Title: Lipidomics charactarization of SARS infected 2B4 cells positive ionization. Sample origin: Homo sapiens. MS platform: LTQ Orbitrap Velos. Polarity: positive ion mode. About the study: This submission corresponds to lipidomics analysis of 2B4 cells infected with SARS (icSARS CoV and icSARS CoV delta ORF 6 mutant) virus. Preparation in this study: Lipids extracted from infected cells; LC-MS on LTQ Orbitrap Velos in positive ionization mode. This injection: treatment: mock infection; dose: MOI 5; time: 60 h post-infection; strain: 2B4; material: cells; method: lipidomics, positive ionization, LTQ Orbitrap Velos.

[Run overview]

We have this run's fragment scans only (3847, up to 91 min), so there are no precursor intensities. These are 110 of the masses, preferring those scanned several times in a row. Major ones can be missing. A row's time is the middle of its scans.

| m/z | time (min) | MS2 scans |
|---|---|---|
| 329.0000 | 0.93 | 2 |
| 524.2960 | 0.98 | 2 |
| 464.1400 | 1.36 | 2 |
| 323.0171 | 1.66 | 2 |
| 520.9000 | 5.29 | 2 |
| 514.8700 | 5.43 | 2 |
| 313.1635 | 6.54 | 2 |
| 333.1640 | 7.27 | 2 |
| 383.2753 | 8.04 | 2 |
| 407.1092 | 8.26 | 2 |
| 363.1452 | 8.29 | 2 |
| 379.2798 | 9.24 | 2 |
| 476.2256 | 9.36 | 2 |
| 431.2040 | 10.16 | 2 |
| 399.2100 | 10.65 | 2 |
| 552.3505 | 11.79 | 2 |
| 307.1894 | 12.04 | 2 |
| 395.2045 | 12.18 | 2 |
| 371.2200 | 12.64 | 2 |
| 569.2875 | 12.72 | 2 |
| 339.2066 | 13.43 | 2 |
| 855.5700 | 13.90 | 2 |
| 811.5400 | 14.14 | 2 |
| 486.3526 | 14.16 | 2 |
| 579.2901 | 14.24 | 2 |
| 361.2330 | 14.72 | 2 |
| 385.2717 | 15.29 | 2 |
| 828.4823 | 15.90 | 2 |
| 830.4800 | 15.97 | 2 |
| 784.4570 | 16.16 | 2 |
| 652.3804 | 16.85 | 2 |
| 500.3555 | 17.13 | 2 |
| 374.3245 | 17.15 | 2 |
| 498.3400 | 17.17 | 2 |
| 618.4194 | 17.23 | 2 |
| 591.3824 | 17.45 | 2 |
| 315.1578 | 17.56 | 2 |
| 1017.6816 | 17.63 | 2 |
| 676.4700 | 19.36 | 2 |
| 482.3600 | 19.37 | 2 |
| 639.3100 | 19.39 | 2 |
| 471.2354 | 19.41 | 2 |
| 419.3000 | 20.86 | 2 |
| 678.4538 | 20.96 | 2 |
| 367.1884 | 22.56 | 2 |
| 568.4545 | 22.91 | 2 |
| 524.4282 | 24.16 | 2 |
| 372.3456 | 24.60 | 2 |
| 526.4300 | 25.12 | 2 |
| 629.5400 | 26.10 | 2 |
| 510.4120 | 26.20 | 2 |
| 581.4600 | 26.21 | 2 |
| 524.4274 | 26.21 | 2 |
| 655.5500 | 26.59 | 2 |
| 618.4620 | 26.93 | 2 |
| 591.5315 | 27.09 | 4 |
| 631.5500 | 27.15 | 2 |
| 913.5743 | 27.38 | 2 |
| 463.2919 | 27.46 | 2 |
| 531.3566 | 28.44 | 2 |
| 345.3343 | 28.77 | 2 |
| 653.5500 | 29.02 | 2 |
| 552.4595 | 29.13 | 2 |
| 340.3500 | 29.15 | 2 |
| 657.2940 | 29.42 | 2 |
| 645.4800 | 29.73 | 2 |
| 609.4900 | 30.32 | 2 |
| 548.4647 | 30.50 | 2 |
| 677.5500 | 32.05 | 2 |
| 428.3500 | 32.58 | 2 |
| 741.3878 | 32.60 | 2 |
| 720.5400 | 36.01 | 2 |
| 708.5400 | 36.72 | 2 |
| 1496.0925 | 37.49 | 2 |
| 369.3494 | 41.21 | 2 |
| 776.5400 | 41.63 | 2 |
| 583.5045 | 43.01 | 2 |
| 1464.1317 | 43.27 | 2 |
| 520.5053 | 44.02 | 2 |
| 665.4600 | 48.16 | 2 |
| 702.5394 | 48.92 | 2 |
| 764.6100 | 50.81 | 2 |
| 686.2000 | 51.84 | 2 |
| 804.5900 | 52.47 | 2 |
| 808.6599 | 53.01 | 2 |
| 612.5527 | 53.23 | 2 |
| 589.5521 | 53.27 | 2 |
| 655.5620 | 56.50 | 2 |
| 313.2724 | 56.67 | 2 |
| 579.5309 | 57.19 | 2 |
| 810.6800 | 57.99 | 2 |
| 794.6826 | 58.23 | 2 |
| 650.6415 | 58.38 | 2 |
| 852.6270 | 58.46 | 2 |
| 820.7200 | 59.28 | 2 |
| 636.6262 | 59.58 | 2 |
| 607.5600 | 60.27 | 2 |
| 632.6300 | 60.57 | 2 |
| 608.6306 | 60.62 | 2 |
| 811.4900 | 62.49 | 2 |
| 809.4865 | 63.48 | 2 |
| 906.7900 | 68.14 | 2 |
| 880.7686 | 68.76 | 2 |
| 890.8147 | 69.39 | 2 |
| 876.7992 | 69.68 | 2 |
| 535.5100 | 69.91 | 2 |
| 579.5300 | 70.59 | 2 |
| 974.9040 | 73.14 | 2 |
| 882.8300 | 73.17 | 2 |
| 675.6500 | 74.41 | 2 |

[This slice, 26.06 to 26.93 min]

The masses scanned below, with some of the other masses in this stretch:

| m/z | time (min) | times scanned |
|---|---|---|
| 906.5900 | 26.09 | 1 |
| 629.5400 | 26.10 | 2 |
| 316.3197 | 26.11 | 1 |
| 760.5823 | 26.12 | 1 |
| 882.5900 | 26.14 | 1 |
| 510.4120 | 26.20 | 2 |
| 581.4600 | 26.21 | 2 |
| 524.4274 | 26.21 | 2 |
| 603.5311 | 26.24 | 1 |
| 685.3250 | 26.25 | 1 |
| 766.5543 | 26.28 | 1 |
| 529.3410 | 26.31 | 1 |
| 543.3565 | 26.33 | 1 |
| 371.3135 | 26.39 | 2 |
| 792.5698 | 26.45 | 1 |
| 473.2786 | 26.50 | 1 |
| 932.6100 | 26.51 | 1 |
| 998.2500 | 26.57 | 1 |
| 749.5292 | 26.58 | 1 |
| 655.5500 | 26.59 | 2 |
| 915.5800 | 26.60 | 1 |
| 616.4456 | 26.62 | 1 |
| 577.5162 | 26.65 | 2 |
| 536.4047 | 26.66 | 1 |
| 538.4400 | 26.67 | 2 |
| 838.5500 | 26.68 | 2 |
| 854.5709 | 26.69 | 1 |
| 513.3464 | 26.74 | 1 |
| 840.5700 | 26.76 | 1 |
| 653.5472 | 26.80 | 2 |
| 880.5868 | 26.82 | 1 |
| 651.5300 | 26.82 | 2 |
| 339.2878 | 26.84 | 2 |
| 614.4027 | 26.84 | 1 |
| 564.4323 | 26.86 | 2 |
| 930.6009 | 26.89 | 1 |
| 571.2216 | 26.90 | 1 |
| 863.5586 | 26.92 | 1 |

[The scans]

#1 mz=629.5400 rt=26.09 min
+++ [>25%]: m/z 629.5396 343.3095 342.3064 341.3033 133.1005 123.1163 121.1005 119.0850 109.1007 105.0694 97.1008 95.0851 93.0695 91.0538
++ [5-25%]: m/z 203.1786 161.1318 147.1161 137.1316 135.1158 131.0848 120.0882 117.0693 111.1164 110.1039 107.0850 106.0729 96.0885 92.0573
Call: By mass alone: 161.1318 C12H17+, 147.1161 C11H15+, 137.1316 C10H17+, 135.1158 C10H15+, 133.1005 C10H13+, 131.0848 C10H11+, 123.1163 C9H15+, 121.1005 C9H13+, 119.0850 C9H11+, 117.0693 C9H9+, 111.1164 C8H15+, 109.1007 C8H13+, 107.0850 C8H11+, 105.0694 C8H9+, 97.1008 C7H13+, 95.0851 C7H11+, 93.0695 C7H9+, 91.0538 C7H7+.

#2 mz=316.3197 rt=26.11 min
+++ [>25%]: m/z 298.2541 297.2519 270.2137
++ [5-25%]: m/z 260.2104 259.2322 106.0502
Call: Best ion formula, uncertain: C19H42NO2+. This scan alone may not settle the call.

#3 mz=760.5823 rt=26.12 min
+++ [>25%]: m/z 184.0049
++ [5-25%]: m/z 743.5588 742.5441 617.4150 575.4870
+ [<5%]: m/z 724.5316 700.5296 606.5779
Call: Composition C42H83NO8P+; not identified further. This scan alone may not settle the call. Much of the strong signal is not assigned to this ion.

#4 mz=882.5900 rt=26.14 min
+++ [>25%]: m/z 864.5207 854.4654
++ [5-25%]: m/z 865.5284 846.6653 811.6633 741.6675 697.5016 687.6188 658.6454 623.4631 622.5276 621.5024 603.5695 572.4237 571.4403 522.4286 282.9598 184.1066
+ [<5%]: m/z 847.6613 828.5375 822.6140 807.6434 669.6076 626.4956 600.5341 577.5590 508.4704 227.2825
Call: Best ion formula, uncertain: C45H87NO13P+. What was isolated is the M+2 isotope of that ion.

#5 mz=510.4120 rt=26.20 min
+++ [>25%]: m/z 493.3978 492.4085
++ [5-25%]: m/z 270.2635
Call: Best ion formula, uncertain: C30H56NO5+. This scan alone may not settle the call.

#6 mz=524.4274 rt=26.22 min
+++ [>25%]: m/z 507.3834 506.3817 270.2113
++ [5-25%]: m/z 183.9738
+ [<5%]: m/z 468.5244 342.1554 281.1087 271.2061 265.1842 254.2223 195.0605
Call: Best ion formula, uncertain: C31H58NO5+. This scan alone may not settle the call. Much of the strong signal is not assigned to this ion.

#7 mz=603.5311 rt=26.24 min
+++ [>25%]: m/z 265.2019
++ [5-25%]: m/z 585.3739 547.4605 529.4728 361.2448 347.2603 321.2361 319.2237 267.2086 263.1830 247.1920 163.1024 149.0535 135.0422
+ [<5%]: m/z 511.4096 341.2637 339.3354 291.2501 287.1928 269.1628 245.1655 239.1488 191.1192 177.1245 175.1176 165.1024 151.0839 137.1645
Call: Best ion formula, uncertain: C39H71O4+. This scan alone may not settle the call.

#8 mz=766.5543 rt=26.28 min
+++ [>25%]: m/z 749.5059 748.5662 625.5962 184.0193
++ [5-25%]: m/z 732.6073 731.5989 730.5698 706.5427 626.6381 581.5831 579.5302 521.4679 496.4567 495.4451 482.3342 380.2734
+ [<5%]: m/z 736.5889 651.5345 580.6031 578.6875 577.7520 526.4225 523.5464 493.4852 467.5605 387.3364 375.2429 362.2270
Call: Best ion formula, uncertain: C40H81NO10P+. Much of the strong signal is not assigned to this ion.

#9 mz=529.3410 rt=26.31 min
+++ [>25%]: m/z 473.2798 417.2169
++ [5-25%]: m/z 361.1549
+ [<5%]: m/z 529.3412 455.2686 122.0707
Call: Best ion formula, uncertain: C32H50O4P+.
Fragment ions: 361.1549 = C20H26O4P+ | 417.2169 = C24H34O4P+ | 473.2798 = C28H42O4P+ (C4H8 lost) | 529.3412 = C32H50O4P+ (precursor)

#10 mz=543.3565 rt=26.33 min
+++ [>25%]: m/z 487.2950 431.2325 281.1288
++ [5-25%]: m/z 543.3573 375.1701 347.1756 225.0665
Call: Likely formula C33H51O4P ([M+H]+, ion C33H52O4P+).
Fragment ions: 225.0665 = C11H14O3P+ | 281.1288 = C15H22O3P+ | 347.1756 = C20H28O3P+ | 375.1701 = C21H28O4P+ | 431.2325 = C25H36O4P+ | 487.2950 = C29H44O4P+ (C4H8 lost) | 543.3573 = C33H52O4P+ (precursor)

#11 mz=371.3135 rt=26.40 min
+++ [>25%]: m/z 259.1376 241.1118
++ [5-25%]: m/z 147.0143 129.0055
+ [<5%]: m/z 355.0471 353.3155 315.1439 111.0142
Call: Composition C22H43O4+; not identified further. This scan alone may not settle the call. Much of the strong signal is not assigned to this ion.

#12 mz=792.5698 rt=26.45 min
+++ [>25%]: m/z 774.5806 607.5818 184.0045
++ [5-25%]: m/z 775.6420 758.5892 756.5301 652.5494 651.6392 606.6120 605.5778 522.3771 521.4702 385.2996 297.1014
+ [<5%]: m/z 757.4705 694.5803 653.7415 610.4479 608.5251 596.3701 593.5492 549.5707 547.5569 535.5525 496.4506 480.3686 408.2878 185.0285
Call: Best ion formula, uncertain: C42H83NO10P+.

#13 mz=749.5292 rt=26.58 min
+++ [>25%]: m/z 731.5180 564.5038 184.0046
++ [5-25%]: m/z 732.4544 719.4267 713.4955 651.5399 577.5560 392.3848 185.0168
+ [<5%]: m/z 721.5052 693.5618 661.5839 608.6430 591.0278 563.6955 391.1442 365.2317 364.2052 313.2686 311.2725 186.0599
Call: Best ion formula, uncertain: C40H78O10P+. This ion alone may not settle the call.

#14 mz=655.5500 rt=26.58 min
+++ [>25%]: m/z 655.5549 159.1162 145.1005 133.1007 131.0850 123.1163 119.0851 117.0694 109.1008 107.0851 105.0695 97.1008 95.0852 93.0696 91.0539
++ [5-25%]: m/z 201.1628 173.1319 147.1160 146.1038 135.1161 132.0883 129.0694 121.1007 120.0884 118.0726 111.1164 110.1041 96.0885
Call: Candidate ion formulas, none certain: C39H75O7+, score 0.15. By mass alone: 173.1319 C13H17+, 159.1162 C12H15+, 147.1160 C11H15+, 145.1005 C11H13+, 135.1161 C10H15+, 133.1007 C10H13+, 131.0850 C10H11+, 129.0694 C10H9+, 123.1163 C9H15+, 121.1007 C9H13+, 119.0851 C9H11+, 117.0694 C9H9+, 111.1164 C8H15+, 109.1008 C8H13+, 107.0851 C8H11+, 105.0695 C8H9+, 97.1008 C7H13+, 95.0852 C7H11+, 93.0696 C7H9+, 91.0539 C7H7+.

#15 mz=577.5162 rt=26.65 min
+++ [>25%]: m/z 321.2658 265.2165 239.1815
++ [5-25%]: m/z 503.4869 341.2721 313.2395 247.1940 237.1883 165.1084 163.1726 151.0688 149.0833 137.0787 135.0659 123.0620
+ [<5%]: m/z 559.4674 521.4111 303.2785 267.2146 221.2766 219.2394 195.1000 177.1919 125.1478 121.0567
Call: Best ion formula, uncertain: C37H69O4+.

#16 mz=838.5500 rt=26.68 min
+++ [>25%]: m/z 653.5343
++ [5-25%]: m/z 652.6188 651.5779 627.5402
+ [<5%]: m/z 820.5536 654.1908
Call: A weak lead: PS 40:6, C46H78NO10P, [M+H]+. What was isolated is the M+2 isotope of that ion.

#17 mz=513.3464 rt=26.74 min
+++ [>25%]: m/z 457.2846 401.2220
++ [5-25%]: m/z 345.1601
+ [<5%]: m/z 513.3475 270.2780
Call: Best ion formula, uncertain: C32H50O3P+.
Fragment ions: 345.1601 = C20H26O3P+ | 401.2220 = C24H34O3P+ | 457.2846 = C28H42O3P+ (C4H8 lost) | 513.3475 = C32H50O3P+ (precursor)
Candidates for C32H49O3P [M+H]+, with the chance of each: CC(C)COp1oc2c(C(C)(C)C)cc(C(C)(C)C)cc2c2cc(C(C)(C)C)cc(C(C)(C)C)c2o1, p=0.12 | CCCCOp1oc2c(C(C)(C)C)cc(C(C)(C)C)cc2c2cc(C(C)(C)C)cc(C(C)(C)C)c2o1 (in silico), p=0.08 | CC(C)COp1oc2c(CC(C)C)cc(CC(C)C)cc2c2cc(CC(C)C)cc(CC(C)C)c2o1, p=0.04 | other, p=0.76

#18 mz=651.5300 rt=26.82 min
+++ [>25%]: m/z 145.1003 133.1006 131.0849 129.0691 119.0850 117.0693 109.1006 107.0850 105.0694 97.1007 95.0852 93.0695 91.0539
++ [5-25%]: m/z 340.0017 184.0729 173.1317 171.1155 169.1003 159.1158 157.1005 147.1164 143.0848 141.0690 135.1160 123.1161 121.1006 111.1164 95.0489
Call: Likely formula C43H72O5 ([M+H-H2O]+, ion C43H71O4+). Likely class: Glycerolipids.
Fragment ions: 91.0539 = C7H7+ | 93.0695 = C7H9+ | 95.0489 = C6H7O+ | 95.0852 = C7H11+ | 97.1007 = C7H13+ | 105.0694 = C8H9+ | 107.0850 = C8H11+ | 109.1006 = C8H13+ | 111.1164 = C8H15+ | 117.0693 = C9H9+ | 119.0850 = C9H11+ | 121.1006 = C9H13+ | 123.1161 = C9H15+ | 129.0691 = C10H9+ | 131.0849 = C10H11+ | 133.1006 = C10H13+ | 135.1160 = C10H15+ | 141.0690 = C11H9+ | 143.0848 = C11H11+ | 145.1003 = C11H13+ | 147.1164 = C11H15+ | 157.1005 = C12H13+ | 159.1158 = C12H15+ | 169.1003 = C13H13+ | 171.1155 = C13H15+ | 173.1317 = C13H17+

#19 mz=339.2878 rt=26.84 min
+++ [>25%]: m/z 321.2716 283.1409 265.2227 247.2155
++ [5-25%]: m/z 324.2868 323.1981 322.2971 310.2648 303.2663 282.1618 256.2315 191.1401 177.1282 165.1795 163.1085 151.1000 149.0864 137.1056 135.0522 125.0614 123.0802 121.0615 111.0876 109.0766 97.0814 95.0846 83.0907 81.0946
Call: Best ion formula, uncertain: C21H39O3+. Much of the strong signal is not assigned to this ion.

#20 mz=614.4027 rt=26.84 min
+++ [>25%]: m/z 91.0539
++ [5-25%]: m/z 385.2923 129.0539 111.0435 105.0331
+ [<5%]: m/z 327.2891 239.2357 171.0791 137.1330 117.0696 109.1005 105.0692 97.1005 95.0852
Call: Likely formula C36H52O7 ([M+NH4]+, ion C36H56NO7+).
Fragment ions: 91.0539 = C7H7+ | 95.0852 = C7H11+ | 105.0331 = C7H5O+ | 111.0435 = C6H7O2+ | 129.0539 = C6H9O3+ | 385.2923 = C22H41O5+

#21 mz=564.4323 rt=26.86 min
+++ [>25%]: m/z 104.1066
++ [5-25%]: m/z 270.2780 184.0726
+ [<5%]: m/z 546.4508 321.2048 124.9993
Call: Likely formula C30H62NO6P ([M+H]+, ion C30H63NO6P+). Likely class: Glycerophospholipids.
Fragment ions: 104.1066 = C5H14NO+ | 184.0726 = C5H15NO4P+ | 270.2780 = C17H36NO+

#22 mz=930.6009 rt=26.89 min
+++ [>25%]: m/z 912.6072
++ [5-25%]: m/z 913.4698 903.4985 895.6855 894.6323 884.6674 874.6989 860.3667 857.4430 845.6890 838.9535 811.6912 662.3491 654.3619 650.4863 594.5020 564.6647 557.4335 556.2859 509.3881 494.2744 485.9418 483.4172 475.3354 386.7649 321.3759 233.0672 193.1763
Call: Best ion formula, uncertain: C49H89NO13P+. Much of the strong signal is not assigned to this ion.

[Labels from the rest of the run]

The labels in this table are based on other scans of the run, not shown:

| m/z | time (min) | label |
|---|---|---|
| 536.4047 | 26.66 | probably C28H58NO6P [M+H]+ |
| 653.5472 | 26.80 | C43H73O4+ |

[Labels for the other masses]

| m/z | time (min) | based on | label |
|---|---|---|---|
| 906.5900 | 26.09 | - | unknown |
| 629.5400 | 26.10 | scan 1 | unknown |
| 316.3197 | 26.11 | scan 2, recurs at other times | tentatively C19H42NO2+ (perhaps background, or a peak's tail) |
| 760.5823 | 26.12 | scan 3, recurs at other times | probably C42H83NO8P+ (the spectrum may be mixed) (perhaps background, or a peak's tail) |
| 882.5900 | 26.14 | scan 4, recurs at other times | perhaps an isotope peak of C45H87NO13P+ (perhaps background, or a peak's tail) |
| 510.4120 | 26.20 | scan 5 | tentatively C30H56NO5+ |
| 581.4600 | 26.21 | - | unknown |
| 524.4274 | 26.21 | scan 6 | tentatively C31H58NO5+ (the spectrum may be mixed) |
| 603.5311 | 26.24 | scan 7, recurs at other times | tentatively C39H71O4+ (perhaps background, or a peak's tail) |
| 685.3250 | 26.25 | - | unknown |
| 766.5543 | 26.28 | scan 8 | tentatively C40H81NO10P+ (the spectrum may be mixed) |
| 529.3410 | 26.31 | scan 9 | tentatively C32H50O4P+ |
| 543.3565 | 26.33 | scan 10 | probably C33H51O4P [M+H]+ |
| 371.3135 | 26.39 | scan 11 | probably C22H43O4+ (the spectrum may be mixed) |
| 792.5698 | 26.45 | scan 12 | tentatively C42H83NO10P+ |
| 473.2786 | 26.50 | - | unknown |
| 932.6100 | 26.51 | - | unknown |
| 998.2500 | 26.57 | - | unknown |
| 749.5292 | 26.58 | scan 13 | tentatively C40H78O10P+ |
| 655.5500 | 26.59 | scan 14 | unknown |
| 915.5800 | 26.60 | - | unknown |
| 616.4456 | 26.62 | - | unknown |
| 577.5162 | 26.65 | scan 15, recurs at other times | tentatively C37H69O4+ (perhaps background, or a peak's tail) |
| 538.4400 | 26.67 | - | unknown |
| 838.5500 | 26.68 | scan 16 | perhaps an isotope peak of C46H79NO10P+ |
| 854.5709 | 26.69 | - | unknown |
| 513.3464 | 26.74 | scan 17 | tentatively C32H50O3P+ |
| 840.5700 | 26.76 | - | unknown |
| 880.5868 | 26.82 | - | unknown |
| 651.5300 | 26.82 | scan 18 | probably C43H72O5 [M+H-H2O]+ |
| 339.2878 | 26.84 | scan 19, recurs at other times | tentatively C21H39O3+ (the spectrum may be mixed) (perhaps background, or a peak's tail) |
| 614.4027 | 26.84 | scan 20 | probably C36H52O7 [M+NH4]+ |
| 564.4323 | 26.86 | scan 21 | probably C30H62NO6P [M+H]+ |
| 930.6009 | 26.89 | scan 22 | tentatively C49H89NO13P+ (the spectrum may be mixed) |
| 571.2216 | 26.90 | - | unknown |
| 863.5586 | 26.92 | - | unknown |